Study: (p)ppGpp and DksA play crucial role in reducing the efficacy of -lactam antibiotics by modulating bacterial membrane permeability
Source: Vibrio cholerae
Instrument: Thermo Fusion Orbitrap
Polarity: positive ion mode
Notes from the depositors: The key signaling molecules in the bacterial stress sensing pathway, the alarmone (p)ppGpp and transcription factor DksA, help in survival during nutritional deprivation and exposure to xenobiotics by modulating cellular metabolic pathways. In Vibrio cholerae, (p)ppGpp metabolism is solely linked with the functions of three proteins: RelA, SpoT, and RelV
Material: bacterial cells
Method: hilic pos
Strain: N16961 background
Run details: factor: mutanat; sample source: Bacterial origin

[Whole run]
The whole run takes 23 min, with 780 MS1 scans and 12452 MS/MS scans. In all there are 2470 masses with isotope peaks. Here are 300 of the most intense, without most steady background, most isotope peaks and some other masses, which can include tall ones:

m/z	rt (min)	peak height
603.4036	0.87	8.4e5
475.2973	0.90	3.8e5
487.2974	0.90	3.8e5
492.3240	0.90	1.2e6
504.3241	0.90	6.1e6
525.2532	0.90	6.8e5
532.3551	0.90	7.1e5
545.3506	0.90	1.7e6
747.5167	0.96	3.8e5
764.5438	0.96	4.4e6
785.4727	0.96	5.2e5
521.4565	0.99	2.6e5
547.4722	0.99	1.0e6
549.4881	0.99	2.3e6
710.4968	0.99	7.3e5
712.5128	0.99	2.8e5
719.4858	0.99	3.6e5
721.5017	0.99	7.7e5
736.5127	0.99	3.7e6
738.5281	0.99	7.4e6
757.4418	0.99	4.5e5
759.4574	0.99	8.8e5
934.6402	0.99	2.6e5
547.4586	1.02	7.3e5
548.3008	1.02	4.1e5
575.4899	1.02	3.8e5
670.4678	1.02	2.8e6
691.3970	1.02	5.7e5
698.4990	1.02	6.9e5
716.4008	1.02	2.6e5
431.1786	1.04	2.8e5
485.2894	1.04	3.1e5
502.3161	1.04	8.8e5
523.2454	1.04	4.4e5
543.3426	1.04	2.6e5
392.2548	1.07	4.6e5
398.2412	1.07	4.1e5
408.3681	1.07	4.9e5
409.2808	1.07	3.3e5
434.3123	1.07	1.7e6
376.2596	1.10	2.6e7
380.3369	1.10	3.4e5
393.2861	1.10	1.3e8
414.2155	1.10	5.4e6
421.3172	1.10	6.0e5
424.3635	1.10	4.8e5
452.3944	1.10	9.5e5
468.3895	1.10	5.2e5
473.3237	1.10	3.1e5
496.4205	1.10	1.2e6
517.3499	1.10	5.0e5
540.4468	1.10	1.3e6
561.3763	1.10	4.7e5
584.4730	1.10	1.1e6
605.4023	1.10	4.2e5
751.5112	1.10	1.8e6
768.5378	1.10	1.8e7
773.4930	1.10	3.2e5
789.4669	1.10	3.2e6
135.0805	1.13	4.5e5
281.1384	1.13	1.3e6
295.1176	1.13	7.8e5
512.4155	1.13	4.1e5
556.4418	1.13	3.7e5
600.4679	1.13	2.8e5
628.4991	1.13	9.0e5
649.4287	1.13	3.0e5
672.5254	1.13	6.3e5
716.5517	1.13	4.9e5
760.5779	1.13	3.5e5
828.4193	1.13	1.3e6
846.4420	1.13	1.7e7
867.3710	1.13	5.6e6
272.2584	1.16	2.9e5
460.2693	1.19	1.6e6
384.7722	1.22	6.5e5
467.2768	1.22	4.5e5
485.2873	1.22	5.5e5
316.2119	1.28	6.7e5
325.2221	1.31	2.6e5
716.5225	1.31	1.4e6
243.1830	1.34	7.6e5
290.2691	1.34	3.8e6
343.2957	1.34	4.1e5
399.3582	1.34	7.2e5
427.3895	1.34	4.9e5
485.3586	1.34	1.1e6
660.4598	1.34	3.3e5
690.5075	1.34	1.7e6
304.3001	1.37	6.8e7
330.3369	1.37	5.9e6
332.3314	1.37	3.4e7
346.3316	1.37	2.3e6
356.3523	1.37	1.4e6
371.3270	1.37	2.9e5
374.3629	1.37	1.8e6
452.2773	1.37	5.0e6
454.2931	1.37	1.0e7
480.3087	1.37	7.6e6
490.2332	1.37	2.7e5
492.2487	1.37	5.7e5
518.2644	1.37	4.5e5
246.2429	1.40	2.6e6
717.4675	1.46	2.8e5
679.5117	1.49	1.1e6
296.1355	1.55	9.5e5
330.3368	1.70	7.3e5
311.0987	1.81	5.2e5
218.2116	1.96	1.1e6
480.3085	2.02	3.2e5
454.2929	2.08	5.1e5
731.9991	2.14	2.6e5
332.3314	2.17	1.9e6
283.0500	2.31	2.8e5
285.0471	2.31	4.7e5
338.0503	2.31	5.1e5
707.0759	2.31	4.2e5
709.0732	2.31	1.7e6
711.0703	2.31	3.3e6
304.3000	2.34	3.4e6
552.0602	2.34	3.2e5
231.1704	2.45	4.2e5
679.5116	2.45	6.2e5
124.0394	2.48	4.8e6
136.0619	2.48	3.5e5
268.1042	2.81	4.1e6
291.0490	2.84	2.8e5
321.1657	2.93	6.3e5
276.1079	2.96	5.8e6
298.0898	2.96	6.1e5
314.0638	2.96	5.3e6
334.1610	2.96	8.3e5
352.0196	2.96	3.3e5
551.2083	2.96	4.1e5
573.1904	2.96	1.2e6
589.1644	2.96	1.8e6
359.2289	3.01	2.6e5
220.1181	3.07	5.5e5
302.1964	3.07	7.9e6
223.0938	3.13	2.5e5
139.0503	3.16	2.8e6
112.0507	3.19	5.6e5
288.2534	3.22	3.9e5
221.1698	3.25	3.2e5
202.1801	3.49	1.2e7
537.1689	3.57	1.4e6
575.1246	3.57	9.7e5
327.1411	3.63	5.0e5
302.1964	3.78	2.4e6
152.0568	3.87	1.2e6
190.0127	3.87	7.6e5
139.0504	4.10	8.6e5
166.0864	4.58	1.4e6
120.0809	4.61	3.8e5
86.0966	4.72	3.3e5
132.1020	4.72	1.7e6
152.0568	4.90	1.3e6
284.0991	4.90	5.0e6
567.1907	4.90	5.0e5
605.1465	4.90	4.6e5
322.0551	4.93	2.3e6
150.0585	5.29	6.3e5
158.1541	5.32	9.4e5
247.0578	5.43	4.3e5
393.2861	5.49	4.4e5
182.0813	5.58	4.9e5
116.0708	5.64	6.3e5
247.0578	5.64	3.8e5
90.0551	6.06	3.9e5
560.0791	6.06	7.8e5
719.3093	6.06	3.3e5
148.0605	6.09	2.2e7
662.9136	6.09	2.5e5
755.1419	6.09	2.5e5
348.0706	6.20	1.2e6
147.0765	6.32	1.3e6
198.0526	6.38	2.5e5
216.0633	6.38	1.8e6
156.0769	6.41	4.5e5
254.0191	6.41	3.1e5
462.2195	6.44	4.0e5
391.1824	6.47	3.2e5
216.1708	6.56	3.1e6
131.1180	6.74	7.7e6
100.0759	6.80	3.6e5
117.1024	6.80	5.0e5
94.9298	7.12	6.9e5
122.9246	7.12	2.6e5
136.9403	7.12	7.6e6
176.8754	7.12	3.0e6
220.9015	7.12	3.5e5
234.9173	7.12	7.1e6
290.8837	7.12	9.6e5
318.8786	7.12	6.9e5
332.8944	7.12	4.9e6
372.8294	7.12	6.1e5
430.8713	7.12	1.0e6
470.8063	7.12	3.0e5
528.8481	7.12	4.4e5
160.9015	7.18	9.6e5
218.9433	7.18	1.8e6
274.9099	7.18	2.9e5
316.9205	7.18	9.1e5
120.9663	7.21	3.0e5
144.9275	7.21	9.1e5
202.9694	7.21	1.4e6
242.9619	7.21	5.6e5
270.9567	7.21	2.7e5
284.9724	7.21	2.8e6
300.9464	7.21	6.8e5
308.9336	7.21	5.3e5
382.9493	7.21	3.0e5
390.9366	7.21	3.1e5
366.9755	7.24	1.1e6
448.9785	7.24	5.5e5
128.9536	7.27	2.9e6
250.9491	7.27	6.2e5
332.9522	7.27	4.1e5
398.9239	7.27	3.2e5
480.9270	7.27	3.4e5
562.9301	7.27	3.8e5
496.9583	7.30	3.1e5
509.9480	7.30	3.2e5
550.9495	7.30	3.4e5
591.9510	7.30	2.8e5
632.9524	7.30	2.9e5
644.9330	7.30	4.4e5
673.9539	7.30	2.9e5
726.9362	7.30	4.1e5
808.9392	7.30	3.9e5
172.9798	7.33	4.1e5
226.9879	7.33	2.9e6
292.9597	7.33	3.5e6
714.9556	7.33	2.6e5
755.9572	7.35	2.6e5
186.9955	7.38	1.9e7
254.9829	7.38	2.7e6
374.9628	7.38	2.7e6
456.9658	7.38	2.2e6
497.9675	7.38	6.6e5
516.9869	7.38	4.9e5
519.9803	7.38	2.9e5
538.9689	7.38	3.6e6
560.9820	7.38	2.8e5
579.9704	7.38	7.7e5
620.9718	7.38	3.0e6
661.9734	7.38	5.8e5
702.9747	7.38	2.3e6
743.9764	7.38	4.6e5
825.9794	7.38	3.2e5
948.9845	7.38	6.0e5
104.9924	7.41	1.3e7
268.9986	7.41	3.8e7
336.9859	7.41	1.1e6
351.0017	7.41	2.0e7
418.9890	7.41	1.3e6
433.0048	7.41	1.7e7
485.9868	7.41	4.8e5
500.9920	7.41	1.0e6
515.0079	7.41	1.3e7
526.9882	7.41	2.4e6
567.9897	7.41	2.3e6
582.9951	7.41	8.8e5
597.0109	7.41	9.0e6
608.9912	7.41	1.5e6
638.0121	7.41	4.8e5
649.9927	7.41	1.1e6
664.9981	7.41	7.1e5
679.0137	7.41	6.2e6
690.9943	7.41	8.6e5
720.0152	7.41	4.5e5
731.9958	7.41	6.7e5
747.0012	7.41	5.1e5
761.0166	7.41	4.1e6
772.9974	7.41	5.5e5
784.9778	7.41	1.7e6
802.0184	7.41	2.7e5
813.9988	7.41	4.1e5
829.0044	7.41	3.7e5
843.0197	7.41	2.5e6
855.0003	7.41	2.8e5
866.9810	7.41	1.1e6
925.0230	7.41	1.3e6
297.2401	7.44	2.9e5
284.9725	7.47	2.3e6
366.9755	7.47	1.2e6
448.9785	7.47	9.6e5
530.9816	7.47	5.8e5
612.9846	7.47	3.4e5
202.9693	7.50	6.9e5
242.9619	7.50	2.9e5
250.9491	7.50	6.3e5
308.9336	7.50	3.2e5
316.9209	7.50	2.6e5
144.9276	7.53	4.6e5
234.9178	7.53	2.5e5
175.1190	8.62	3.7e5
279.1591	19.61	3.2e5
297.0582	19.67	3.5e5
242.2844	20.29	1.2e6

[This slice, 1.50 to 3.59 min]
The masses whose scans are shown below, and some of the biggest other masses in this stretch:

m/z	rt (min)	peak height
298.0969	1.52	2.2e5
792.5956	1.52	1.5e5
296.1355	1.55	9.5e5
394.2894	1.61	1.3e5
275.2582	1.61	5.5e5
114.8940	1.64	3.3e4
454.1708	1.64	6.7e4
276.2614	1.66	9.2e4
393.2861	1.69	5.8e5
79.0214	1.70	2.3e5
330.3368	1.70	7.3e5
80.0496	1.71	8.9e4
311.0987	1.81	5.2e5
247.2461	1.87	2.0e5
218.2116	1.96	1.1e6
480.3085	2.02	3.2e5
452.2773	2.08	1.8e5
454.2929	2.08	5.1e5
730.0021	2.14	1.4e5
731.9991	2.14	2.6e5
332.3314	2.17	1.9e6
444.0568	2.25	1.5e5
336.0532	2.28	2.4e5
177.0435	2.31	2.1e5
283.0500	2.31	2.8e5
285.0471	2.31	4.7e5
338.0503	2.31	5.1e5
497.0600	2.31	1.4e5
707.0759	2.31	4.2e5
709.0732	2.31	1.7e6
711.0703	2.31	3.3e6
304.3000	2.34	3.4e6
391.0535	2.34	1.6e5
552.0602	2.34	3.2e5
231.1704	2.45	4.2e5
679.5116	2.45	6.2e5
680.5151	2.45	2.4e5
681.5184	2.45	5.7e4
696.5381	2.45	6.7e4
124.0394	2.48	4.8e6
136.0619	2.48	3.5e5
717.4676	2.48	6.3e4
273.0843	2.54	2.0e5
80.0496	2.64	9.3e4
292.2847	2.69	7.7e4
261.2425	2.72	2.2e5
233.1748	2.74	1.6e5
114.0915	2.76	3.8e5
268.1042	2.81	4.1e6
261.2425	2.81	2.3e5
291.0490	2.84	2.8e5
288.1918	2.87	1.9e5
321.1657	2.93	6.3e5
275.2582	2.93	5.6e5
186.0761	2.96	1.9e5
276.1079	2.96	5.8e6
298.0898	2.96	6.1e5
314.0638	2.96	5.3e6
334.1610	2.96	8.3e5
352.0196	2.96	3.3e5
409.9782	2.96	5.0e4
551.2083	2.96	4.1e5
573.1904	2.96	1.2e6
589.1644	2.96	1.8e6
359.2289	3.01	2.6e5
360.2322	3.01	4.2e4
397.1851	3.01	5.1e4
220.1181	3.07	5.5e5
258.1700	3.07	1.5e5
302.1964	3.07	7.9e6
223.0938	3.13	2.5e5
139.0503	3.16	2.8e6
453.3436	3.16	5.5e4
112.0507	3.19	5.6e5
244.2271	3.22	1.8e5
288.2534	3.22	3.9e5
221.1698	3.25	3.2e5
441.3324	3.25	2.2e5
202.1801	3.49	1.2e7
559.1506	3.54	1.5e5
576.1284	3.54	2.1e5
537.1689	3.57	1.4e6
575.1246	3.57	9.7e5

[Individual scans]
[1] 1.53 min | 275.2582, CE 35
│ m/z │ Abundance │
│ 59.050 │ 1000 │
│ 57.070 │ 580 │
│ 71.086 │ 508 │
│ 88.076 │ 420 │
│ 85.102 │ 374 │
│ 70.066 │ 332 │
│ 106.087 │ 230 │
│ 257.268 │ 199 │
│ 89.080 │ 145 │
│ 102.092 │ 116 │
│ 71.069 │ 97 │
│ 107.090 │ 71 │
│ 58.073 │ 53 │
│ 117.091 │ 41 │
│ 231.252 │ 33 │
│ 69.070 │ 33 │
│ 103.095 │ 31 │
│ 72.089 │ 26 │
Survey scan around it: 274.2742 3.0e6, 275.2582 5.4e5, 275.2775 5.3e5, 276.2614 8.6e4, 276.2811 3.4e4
Formula: undetermined. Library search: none.

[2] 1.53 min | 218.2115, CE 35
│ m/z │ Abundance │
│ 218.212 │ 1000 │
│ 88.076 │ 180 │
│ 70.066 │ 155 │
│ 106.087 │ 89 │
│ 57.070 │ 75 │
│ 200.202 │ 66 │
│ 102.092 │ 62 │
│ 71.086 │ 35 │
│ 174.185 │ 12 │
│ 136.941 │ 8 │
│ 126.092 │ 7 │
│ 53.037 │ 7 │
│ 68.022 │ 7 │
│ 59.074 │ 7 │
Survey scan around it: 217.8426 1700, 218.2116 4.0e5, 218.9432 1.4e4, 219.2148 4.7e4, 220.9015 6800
[M+H]+ of C12H27NO2; best candidate, uncertain: 2-[2-hydroxyethyl(octyl)amino]ethanol, CCCCCCCCN(CCO)CCO. Estimated probability 0.60.
Fragment ions: 57.070 C4H9+; 70.066 C4H8N+; 71.086 C5H11+; 88.076 C4H10NO+; 102.092 C5H12NO+; 106.087 C4H12NO2+; 174.185 C10H24NO+; 200.202 C12H26NO+; 218.212 C12H28NO2+ (precursor)
Structure candidates, most likely first: 60% 2-[2-hydroxyethyl(octyl)amino]ethanol, CCCCCCCCN(CCO)CCO as [M+H]+; 7% Dodecanoic acid, CCCCCCCCCCCC(=O)O as [M+NH4]+; 33% something else

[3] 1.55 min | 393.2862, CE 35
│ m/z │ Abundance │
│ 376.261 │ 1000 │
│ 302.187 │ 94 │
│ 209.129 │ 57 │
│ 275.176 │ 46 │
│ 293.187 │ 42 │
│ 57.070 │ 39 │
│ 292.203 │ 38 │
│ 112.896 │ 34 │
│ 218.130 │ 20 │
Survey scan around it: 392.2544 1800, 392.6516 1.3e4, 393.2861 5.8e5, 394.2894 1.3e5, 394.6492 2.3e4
[M+NH4]+ of C21H33N3O3; best candidate, uncertain: CC(C)(C)C(=O)Nc1cc(NC(=O)C(C)(C)C)cc(NC(=O)C(C)(C)C)c1. Estimated probability 0.66.
Fragment ions: 209.129 C11H17N2O2+; 275.176 C16H23N2O2+; 293.187 C16H25N2O3+; 376.261 C21H34N3O3+
Structure candidates for C21H33N3O3 [M+NH4]+, most likely first: 66% CC(C)(C)C(=O)Nc1cc(NC(=O)C(C)(C)C)cc(NC(=O)C(C)(C)C)c1; 5% N-[3,5-bis(2-methylbutanoylamino)phenyl]-2-methylbutanamide, CCC(C)C(=O)Nc1cc(NC(=O)C(C)CC)cc(NC(=O)C(C)CC)c1; 29% something else

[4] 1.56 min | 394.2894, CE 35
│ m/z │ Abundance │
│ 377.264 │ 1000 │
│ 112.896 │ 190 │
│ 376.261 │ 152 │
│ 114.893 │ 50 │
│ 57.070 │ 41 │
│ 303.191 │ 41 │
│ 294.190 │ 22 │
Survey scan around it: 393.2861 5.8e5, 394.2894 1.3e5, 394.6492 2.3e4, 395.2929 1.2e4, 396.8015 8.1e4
Best ion formula, uncertain: C21H37N4O3+. What was isolated is the M+1 isotope of that ion.

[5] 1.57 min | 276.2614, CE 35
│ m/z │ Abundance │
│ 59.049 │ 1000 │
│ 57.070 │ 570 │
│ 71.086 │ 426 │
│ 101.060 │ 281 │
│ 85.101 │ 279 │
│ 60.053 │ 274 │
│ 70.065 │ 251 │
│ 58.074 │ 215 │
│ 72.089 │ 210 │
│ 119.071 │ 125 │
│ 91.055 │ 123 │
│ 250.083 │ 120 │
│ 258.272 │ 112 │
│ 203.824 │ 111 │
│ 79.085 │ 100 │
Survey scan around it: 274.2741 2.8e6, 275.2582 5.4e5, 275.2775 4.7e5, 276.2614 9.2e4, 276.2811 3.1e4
Formula: undetermined. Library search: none.

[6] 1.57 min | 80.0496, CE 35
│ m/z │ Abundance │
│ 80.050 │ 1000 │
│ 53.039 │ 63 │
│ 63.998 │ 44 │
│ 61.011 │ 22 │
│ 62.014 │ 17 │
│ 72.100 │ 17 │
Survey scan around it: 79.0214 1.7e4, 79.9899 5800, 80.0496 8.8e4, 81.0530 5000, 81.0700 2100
The ion is C5H6N+.

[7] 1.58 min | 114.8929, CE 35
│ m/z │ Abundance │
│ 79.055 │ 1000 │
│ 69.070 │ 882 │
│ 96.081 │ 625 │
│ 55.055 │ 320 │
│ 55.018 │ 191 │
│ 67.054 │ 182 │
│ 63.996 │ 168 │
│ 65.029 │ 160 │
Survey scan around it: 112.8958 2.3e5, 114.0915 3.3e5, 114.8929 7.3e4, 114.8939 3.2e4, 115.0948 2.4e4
Formula: undetermined. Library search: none.

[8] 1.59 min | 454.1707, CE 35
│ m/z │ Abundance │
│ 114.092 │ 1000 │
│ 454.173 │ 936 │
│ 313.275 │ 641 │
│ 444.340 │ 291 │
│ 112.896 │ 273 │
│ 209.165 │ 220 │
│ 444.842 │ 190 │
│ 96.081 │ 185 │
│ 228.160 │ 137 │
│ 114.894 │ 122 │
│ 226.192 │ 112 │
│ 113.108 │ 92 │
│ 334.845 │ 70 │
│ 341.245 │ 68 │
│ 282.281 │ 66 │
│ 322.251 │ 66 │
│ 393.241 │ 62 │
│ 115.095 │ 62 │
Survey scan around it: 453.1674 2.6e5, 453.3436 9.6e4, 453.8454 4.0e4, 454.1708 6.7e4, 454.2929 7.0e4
Formula: undetermined. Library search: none. The spectrum may be mixed.

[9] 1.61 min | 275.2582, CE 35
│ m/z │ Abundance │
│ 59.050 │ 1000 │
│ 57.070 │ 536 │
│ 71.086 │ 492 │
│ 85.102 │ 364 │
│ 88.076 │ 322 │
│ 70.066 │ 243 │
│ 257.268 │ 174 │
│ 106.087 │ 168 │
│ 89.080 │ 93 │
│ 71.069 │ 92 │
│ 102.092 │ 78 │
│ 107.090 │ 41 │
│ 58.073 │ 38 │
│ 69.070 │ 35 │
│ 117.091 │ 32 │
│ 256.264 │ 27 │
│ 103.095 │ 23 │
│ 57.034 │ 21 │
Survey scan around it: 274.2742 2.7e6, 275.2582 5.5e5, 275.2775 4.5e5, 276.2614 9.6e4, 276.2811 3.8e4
Formula: undetermined. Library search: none.

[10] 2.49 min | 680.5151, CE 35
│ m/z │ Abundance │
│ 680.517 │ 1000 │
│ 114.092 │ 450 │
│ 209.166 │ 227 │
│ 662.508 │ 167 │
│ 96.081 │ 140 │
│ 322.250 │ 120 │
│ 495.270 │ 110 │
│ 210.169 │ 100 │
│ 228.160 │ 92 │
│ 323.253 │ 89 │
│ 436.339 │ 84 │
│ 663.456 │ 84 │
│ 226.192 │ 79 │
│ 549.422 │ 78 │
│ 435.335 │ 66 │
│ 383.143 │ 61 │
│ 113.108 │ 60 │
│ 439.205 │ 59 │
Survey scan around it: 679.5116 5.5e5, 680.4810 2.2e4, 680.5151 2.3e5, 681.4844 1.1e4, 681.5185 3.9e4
[M+H]+ of C36H66N6O6; best candidate, uncertain: O=C1CCCCCNC(=O)CCCCCNC(=O)CCCCCNC(=O)CCCCCNC(=O)CCCCCNC(=O)CCCCCN1. What was isolated is the M+1 isotope of that ion. Estimated probability 0.69.

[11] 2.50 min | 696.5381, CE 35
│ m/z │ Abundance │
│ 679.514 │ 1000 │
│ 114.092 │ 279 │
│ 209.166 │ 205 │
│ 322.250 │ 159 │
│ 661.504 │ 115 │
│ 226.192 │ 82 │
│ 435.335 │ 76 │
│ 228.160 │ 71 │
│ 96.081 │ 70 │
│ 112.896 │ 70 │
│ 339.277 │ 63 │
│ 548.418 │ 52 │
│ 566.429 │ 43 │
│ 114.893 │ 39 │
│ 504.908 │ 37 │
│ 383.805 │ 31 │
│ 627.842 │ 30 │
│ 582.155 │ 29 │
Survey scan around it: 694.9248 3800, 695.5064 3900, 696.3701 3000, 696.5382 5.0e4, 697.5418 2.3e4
Best ion formula, uncertain: C36H70N7O6+. Estimated probability 0.56.
Fragment ions: 96.081 C6H10N+; 114.092 C6H12NO+; 209.166 C12H21N2O+; 226.192 C12H24N3O+; 228.160 C12H22NO3+; 322.250 C18H32N3O2+; 339.277 C18H35N4O2+; 435.335 C24H43N4O3+; 548.418 C30H54N5O4+; 566.429 C30H56N5O5+; 661.504 C36H65N6O5+; 679.514 C36H67N6O6+
Structure candidates for C36H66N6O6 [M+NH4]+, most likely first: 34% O=C1CCCCCNC(=O)CCCCCNC(=O)CCCCCNC(=O)CCCCCNC(=O)CCCCCNC(=O)CCCCCN1; 66% something else

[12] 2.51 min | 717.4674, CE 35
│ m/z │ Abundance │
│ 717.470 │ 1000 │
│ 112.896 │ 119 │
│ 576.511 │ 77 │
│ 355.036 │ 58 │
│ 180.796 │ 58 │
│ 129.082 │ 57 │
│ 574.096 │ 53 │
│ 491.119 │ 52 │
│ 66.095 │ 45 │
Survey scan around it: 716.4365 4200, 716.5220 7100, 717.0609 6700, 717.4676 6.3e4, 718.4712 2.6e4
Appears at about the same time as scan 11, and the two masses fit one molecule, C36H66N6O6, as [M+NH4]+ there and [M+K]+ here. The ion is then C36H66KN6O6+.

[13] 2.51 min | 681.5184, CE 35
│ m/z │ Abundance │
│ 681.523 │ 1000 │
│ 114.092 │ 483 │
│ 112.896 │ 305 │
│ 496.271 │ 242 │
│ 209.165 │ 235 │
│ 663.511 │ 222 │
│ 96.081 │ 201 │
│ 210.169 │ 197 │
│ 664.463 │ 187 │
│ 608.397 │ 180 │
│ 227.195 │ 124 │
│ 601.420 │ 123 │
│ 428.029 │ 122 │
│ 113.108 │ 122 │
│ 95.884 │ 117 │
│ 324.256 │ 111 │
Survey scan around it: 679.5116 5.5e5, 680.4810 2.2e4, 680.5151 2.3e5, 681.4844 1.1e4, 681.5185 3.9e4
Best ion formula, uncertain: C35H74N2O8P+. This ion alone may not settle the call.

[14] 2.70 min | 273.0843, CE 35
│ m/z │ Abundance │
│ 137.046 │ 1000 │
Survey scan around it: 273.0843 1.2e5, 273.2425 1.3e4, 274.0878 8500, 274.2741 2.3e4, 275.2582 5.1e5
The ion is C10H9N8O2+. Estimated probability 0.98. Likely class: Imidazopyrimidines.
Fragment ions: 137.046 C5H5N4O+

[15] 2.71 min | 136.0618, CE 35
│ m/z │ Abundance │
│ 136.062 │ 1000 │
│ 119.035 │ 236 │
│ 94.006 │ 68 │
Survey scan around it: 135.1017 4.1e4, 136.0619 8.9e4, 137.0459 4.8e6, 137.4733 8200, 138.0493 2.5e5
The ion is C5H6N5+. Estimated probability 1.00.
Fragment ions: 119.035 C5H3N4+; 136.062 C5H6N5+ (precursor)

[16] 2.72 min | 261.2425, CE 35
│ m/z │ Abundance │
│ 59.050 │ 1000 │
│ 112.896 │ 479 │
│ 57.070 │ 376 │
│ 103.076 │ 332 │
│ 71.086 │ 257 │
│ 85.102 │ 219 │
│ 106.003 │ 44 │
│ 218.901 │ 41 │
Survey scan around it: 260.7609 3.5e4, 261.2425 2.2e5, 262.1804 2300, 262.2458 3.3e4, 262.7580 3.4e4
C15H33O3+; most likely C15H32O3 as [M+H]+. No structure assigned. Estimated probability 0.97.
Fragment ions: 57.070 C4H9+; 59.050 C3H7O+; 71.086 C5H11+; 85.102 C6H13+; 103.076 C5H11O2+
Structure candidates for C15H32O3 [M+H]+, most likely first: 45% 1-[2-(2-methoxyethoxy)ethoxy]decane, CCCCCCCCCCOCCOCCOC; 55% something else

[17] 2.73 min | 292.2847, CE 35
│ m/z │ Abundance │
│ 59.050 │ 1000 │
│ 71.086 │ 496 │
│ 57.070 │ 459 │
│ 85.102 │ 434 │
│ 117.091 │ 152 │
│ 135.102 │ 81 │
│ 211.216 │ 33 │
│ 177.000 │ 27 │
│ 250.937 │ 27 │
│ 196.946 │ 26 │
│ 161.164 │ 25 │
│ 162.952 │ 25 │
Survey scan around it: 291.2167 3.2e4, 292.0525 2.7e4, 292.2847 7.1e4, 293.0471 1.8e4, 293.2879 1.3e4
C16H38NO3+; most likely C16H34O3 as [M+NH4]+. No structure assigned. Estimated probability 0.95.
Fragment ions: 57.070 C4H9+; 59.050 C3H7O+; 71.086 C5H11+; 85.102 C6H13+; 117.091 C6H13O2+; 135.102 C6H15O3+

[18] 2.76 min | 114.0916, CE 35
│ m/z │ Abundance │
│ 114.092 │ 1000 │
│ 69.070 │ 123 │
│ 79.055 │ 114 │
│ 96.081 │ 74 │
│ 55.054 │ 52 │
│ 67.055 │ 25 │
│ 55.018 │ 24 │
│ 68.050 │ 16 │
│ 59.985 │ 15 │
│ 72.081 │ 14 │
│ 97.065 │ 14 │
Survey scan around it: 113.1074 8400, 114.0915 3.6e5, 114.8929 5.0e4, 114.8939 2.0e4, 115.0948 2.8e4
The ion is C6H12NO+. Estimated probability 1.00.
Fragment ions: 55.018 C3H3O+; 55.054 C4H7+; 67.055 C5H7+; 68.050 C4H6N+; 69.070 C5H9+; 72.081 C4H10N+; 79.055 C6H7+; 96.081 C6H10N+; 97.065 C6H9O+; 114.092 C6H12NO+ (precursor)

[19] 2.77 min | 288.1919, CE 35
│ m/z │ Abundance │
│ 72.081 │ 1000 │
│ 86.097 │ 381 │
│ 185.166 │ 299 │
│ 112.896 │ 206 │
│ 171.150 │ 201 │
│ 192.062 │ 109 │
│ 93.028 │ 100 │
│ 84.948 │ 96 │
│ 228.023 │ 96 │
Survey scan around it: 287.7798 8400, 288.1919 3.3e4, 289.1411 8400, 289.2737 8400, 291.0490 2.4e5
C13H26N3O4+; most likely C13H25N3O4 as [M+H]+. No structure assigned. Estimated probability 0.93.
Fragment ions: 72.081 C4H10N+; 86.097 C5H12N+; 171.150 C9H19N2O+; 185.166 C10H21N2O+
Structure candidates for C13H25N3O4 [M+H]+, most likely first: 27% Val-Val-Ala, CC(NC(=O)C(NC(=O)C(N)C(C)C)C(C)C)C(=O)O; 7% Val-Ala-Val, CC(NC(=O)C(N)C(C)C)C(=O)NC(C(=O)O)C(C)C; 66% something else

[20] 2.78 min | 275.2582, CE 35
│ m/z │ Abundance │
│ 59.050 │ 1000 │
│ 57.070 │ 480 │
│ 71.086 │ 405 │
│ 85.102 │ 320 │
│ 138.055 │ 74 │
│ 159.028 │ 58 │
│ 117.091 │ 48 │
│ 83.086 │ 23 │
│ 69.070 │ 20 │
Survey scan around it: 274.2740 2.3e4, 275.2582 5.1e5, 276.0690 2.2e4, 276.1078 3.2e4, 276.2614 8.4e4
C16H35O3+; most likely C16H34O3 as [M+H]+. No structure assigned. Estimated probability 0.98.
Fragment ions: 57.070 C4H9+; 59.050 C3H7O+; 71.086 C5H11+; 85.102 C6H13+; 117.091 C6H13O2+
Structure candidates for C16H34O3 [M+H]+, most likely first: 11% 1-(1-decoxypropan-2-yloxy)propan-2-ol, CCCCCCCCCCOCC(C)OCC(C)O; 8% CC(C)CCCC(C)CCOCC(C)OCC(C)O (in silico); 81% something else

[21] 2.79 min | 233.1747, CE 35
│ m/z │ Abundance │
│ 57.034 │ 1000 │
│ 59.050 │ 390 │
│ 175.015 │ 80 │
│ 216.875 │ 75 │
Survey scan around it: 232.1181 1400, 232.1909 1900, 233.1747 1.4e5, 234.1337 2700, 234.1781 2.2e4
The ion is C12H25O4+. Estimated probability 0.93.
Fragment ions: 57.034 C3H5O+; 59.050 C3H7O+
Structure candidates, most likely first: 7% CC=COC(C)COCC(C)OCC(C)O as [M+H]+ (in silico); 5% 3-[3-(3-prop-2-enoxypropoxy)propoxy]propan-1-ol, C=CCOCCCOCCCOCCCO as [M+H]+; 5% Tetrapropylene glycol, CC(O)COC(C)COC(C)COC(C)CO as [M+H-H2O]+; 83% something else

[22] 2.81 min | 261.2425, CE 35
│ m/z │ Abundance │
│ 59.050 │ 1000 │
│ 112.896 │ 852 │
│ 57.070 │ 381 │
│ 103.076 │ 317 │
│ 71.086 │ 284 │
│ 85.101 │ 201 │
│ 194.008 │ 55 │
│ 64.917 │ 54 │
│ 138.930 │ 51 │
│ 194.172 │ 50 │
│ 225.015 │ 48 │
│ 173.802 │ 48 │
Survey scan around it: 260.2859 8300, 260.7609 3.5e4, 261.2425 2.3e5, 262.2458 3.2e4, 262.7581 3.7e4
C15H33O3+; most likely C15H32O3 as [M+H]+. No structure assigned. Estimated probability 0.96.
Fragment ions: 57.070 C4H9+; 59.050 C3H7O+; 71.086 C5H11+; 85.101 C6H13+; 103.076 C5H11O2+
Structure candidates for C15H32O3 [M+H]+, most likely first: 45% 1-[2-(2-methoxyethoxy)ethoxy]decane, CCCCCCCCCCOCCOCCOC; 55% something else

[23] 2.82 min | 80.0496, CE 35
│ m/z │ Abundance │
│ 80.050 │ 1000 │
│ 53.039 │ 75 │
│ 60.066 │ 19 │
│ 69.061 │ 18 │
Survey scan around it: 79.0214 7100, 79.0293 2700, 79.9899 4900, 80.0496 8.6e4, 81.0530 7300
The ion is C5H6N+. Possibly formed in the source. Estimated probability 1.00.
Fragment ions: 53.039 C4H5+; 80.050 C5H6N+ (precursor)

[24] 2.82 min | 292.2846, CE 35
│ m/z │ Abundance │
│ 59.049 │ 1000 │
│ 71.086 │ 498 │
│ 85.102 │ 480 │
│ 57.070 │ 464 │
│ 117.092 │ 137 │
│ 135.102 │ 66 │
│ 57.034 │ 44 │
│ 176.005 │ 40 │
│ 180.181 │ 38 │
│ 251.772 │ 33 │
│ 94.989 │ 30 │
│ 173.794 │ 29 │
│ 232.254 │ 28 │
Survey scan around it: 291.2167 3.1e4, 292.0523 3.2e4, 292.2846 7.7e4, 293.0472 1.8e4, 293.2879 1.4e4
C16H38NO3+; most likely C16H34O3 as [M+NH4]+. No structure assigned. Estimated probability 0.95.
Fragment ions: 57.034 C3H5O+; 57.070 C4H9+; 59.049 C3H7O+; 71.086 C5H11+; 85.102 C6H13+; 117.092 C6H13O2+; 135.102 C6H15O3+

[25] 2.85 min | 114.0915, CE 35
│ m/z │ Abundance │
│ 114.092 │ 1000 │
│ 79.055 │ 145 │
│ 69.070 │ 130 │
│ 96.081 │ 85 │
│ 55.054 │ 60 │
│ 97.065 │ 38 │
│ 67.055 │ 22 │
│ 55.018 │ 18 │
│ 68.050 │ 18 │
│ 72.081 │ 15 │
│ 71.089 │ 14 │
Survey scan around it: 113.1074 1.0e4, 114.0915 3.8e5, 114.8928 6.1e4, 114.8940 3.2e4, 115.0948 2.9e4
The ion is C6H12NO+. Estimated probability 1.00.
Fragment ions: 55.018 C3H3O+; 55.054 C4H7+; 67.055 C5H7+; 68.050 C4H6N+; 69.070 C5H9+; 72.081 C4H10N+; 79.055 C6H7+; 96.081 C6H10N+; 97.065 C6H9O+; 114.092 C6H12NO+ (precursor)

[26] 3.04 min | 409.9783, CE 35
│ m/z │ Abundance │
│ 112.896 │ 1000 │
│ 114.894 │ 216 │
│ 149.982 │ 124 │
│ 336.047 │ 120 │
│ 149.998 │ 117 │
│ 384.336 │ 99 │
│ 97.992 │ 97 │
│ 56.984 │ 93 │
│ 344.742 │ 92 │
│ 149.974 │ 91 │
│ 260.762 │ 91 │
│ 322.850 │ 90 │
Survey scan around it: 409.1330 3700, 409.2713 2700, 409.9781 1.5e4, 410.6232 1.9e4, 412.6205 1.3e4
Likely inorganic or metal-containing ion. Estimated probability 0.65. The spectrum may be mixed.

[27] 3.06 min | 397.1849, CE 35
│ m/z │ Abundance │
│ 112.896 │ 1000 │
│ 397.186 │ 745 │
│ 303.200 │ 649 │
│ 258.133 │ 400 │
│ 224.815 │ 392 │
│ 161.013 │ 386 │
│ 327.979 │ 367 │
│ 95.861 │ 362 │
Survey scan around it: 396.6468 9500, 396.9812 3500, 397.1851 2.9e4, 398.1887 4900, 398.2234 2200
The ion is C16H30KN4O5+. This ion alone may not settle the call. Some main peaks are unassigned, so the spectrum may be mixed.

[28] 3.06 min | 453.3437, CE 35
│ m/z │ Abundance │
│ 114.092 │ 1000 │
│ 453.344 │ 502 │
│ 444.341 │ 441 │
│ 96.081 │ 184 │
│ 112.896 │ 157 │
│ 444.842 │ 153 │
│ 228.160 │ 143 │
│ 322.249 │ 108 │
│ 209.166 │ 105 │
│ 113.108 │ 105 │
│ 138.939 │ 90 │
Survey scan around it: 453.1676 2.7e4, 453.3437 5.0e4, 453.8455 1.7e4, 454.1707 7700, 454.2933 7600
[M+H]+ of C24H44N4O4; a weak lead is O=C1CCCCCNC(=O)CCCCCNC(=O)CCCCCNC(=O)CCCCCN1 or something close to it. Estimated probability 0.52. The spectrum may be mixed.
Fragment ions: 96.081 C6H10N+; 113.108 C6H13N2+; 114.092 C6H12NO+; 209.166 C12H21N2O+; 228.160 C12H22NO3+; 322.249 C18H32N3O2+; 453.344 C24H45N4O4+ (precursor)
Structure candidates for C24H44N4O4 [M+H]+, most likely first: 33% O=C1CCCCCNC(=O)CCCCCNC(=O)CCCCCNC(=O)CCCCCN1; 67% something else

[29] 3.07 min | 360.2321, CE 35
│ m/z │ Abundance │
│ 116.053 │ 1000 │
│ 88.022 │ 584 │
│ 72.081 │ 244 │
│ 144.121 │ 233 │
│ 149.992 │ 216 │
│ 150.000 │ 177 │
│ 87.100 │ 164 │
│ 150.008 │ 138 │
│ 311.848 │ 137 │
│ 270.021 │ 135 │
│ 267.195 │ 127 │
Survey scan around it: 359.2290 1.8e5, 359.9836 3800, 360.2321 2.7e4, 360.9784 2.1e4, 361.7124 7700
The ion is C16H31N4O5+. What was isolated is the M+1 isotope of that ion.

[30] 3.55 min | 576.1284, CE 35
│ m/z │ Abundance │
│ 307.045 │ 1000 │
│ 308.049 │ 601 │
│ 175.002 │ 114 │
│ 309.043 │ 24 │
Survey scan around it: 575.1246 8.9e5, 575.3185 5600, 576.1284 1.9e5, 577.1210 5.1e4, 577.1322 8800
Ranked ion formulas (unconfirmed): C18H31N3O14PS+ 0.24. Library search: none.

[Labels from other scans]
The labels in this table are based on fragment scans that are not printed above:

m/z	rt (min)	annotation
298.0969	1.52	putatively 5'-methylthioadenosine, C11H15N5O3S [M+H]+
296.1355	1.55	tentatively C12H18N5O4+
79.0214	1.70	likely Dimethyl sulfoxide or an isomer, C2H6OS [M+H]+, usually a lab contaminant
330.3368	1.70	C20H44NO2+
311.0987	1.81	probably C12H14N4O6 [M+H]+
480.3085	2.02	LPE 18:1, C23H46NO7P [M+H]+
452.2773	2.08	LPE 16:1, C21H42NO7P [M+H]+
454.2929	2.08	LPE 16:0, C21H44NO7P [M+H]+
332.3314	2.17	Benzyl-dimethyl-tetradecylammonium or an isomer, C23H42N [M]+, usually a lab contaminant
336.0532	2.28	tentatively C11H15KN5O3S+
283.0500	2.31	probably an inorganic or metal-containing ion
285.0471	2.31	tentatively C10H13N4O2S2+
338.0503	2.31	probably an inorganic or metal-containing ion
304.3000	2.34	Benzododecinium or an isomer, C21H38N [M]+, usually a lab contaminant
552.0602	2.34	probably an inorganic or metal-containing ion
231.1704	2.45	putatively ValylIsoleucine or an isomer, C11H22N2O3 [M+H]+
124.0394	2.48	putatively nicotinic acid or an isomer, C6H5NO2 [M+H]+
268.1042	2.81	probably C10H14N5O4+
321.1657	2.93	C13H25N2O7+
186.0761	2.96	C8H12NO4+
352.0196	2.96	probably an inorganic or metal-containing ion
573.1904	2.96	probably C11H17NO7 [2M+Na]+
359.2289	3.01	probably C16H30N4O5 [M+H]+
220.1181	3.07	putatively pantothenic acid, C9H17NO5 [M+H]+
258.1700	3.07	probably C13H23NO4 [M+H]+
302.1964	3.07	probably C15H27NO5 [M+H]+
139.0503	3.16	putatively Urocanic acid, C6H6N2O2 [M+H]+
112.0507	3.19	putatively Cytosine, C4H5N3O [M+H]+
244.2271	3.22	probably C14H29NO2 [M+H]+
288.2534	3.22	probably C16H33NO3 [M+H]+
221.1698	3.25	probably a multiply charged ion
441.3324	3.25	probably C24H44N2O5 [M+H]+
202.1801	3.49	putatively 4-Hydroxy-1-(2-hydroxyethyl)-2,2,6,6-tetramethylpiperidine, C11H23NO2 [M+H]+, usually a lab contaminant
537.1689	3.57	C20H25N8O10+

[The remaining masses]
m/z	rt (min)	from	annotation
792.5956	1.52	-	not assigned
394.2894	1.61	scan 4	perhaps an isotope peak of C21H37N4O3+
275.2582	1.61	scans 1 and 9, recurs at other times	not assigned (perhaps background, or a peak's tail)
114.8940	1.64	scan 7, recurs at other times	not assigned (perhaps background, or a peak's tail)
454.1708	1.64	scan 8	not assigned
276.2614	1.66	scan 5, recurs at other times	not assigned (perhaps background, or a peak's tail)
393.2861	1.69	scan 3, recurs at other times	tentatively CC(C)(C)C(=O)Nc1cc(NC(=O)C(C)(C)C)cc(NC(=O)C(C)(C)C)c1, C21H33N3O3 [M+NH4]+, usually a lab contaminant (perhaps background, or a peak's tail)
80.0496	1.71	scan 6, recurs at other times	probably C5H6N+ (perhaps background, or a peak's tail)
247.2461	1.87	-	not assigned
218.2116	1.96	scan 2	tentatively 2-[2-hydroxyethyl(octyl)amino]ethanol, C12H27NO2 [M+H]+, usually a lab contaminant
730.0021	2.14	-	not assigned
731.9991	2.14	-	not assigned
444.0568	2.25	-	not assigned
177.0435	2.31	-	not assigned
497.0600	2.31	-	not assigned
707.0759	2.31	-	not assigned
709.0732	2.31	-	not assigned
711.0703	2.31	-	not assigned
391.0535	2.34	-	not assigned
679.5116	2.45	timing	probably [M+H]+ of the molecule that gives 696.5381 (tentatively C36H66N6O6)
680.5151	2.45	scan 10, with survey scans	probably an isotope peak of 679.5116
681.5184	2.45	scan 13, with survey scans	probably an isotope peak of 679.5116, and not the ion that its scan alone suggests
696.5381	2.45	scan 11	tentatively C36H70N7O6+, which with 679.5116 and 717.4676 fits [M+NH4]+ of C36H66N6O6
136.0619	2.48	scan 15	C5H6N5+
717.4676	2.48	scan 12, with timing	probably [M+K]+ of the molecule that gives 696.5381 (tentatively C36H66N6O6)
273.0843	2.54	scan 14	C10H9N8O2+
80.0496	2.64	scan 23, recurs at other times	C5H6N+ (perhaps background, or a peak's tail)
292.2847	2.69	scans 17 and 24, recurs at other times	probably C16H34O3 [M+NH4]+ (perhaps background, or a peak's tail)
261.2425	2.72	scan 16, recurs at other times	probably C15H32O3 [M+H]+ (perhaps background, or a peak's tail)
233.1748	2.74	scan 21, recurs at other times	C12H25O4+ (perhaps background, or a peak's tail)
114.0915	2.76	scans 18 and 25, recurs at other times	C6H12NO+ (perhaps background, or a peak's tail)
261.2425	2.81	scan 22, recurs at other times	probably C15H32O3 [M+H]+ (perhaps background, or a peak's tail)
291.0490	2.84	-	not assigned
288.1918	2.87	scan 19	probably C13H25N3O4 [M+H]+
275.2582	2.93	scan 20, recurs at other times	probably C16H34O3 [M+H]+ (perhaps background, or a peak's tail)
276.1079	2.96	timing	probably [M+H]+ of the molecule that gives 573.1904 (C11H17NO7)
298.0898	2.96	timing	probably [M+Na]+ of the molecule that gives 573.1904 (C11H17NO7)
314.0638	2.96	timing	probably [M+K]+ of the molecule that gives 573.1904 (C11H17NO7)
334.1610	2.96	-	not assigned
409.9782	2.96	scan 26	probably an inorganic or metal-containing ion
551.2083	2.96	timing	probably [2M+H]+ of the molecule that gives 573.1904 (C11H17NO7)
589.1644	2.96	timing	probably [2M+K]+ of the molecule that gives 573.1904 (C11H17NO7)
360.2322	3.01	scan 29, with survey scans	probably an isotope peak of 359.2289
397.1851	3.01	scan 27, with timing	probably [M+K]+ of the molecule that gives 359.2289 (C16H30N4O5)
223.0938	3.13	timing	probably [2M+H]+ of the molecule that gives 112.0507 (putatively Cytosine)
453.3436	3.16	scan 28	tentatively O=C1CCCCCNC(=O)CCCCCNC(=O)CCCCCNC(=O)CCCCCN1 or an isomer, C24H44N4O4 [M+H]+ (the spectrum may be mixed), usually a lab contaminant
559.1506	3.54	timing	probably [M+Na]+ of the molecule that gives 537.1689 (C20H24N8O10)
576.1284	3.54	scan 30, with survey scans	probably an isotope peak of 575.1246
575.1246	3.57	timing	probably [M+K]+ of the molecule that gives 537.1689 (C20H24N8O10)

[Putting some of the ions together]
- At 2.45 min, 3 masses probably come from one molecule, C36H66N6O6: 696.5381 [M+NH4]+, 679.5116 [M+H]+ and 717.4676 [M+K]+.
- At 2.96 min, 6 masses probably come from one molecule, C11H17NO7: 573.1904 [2M+Na]+, 276.1079 [M+H]+, 298.0898 [M+Na]+, 314.0638 [M+K]+, 551.2083 [2M+H]+ and 589.1644 [2M+K]+.
- At 3.01 min, 2 masses probably come from one molecule, C16H30N4O5: 359.2289 [M+H]+ and 397.1851 [M+K]+.
- At 3.19 min, 2 masses probably come from one molecule, putatively Cytosine (C4H5N3O): 112.0507 [M+H]+ and 223.0938 [2M+H]+.
- At 3.57 min, 3 masses probably come from one molecule, C20H24N8O10: 537.1689 [M+H]+, 559.1506 [M+Na]+ and 575.1246 [M+K]+.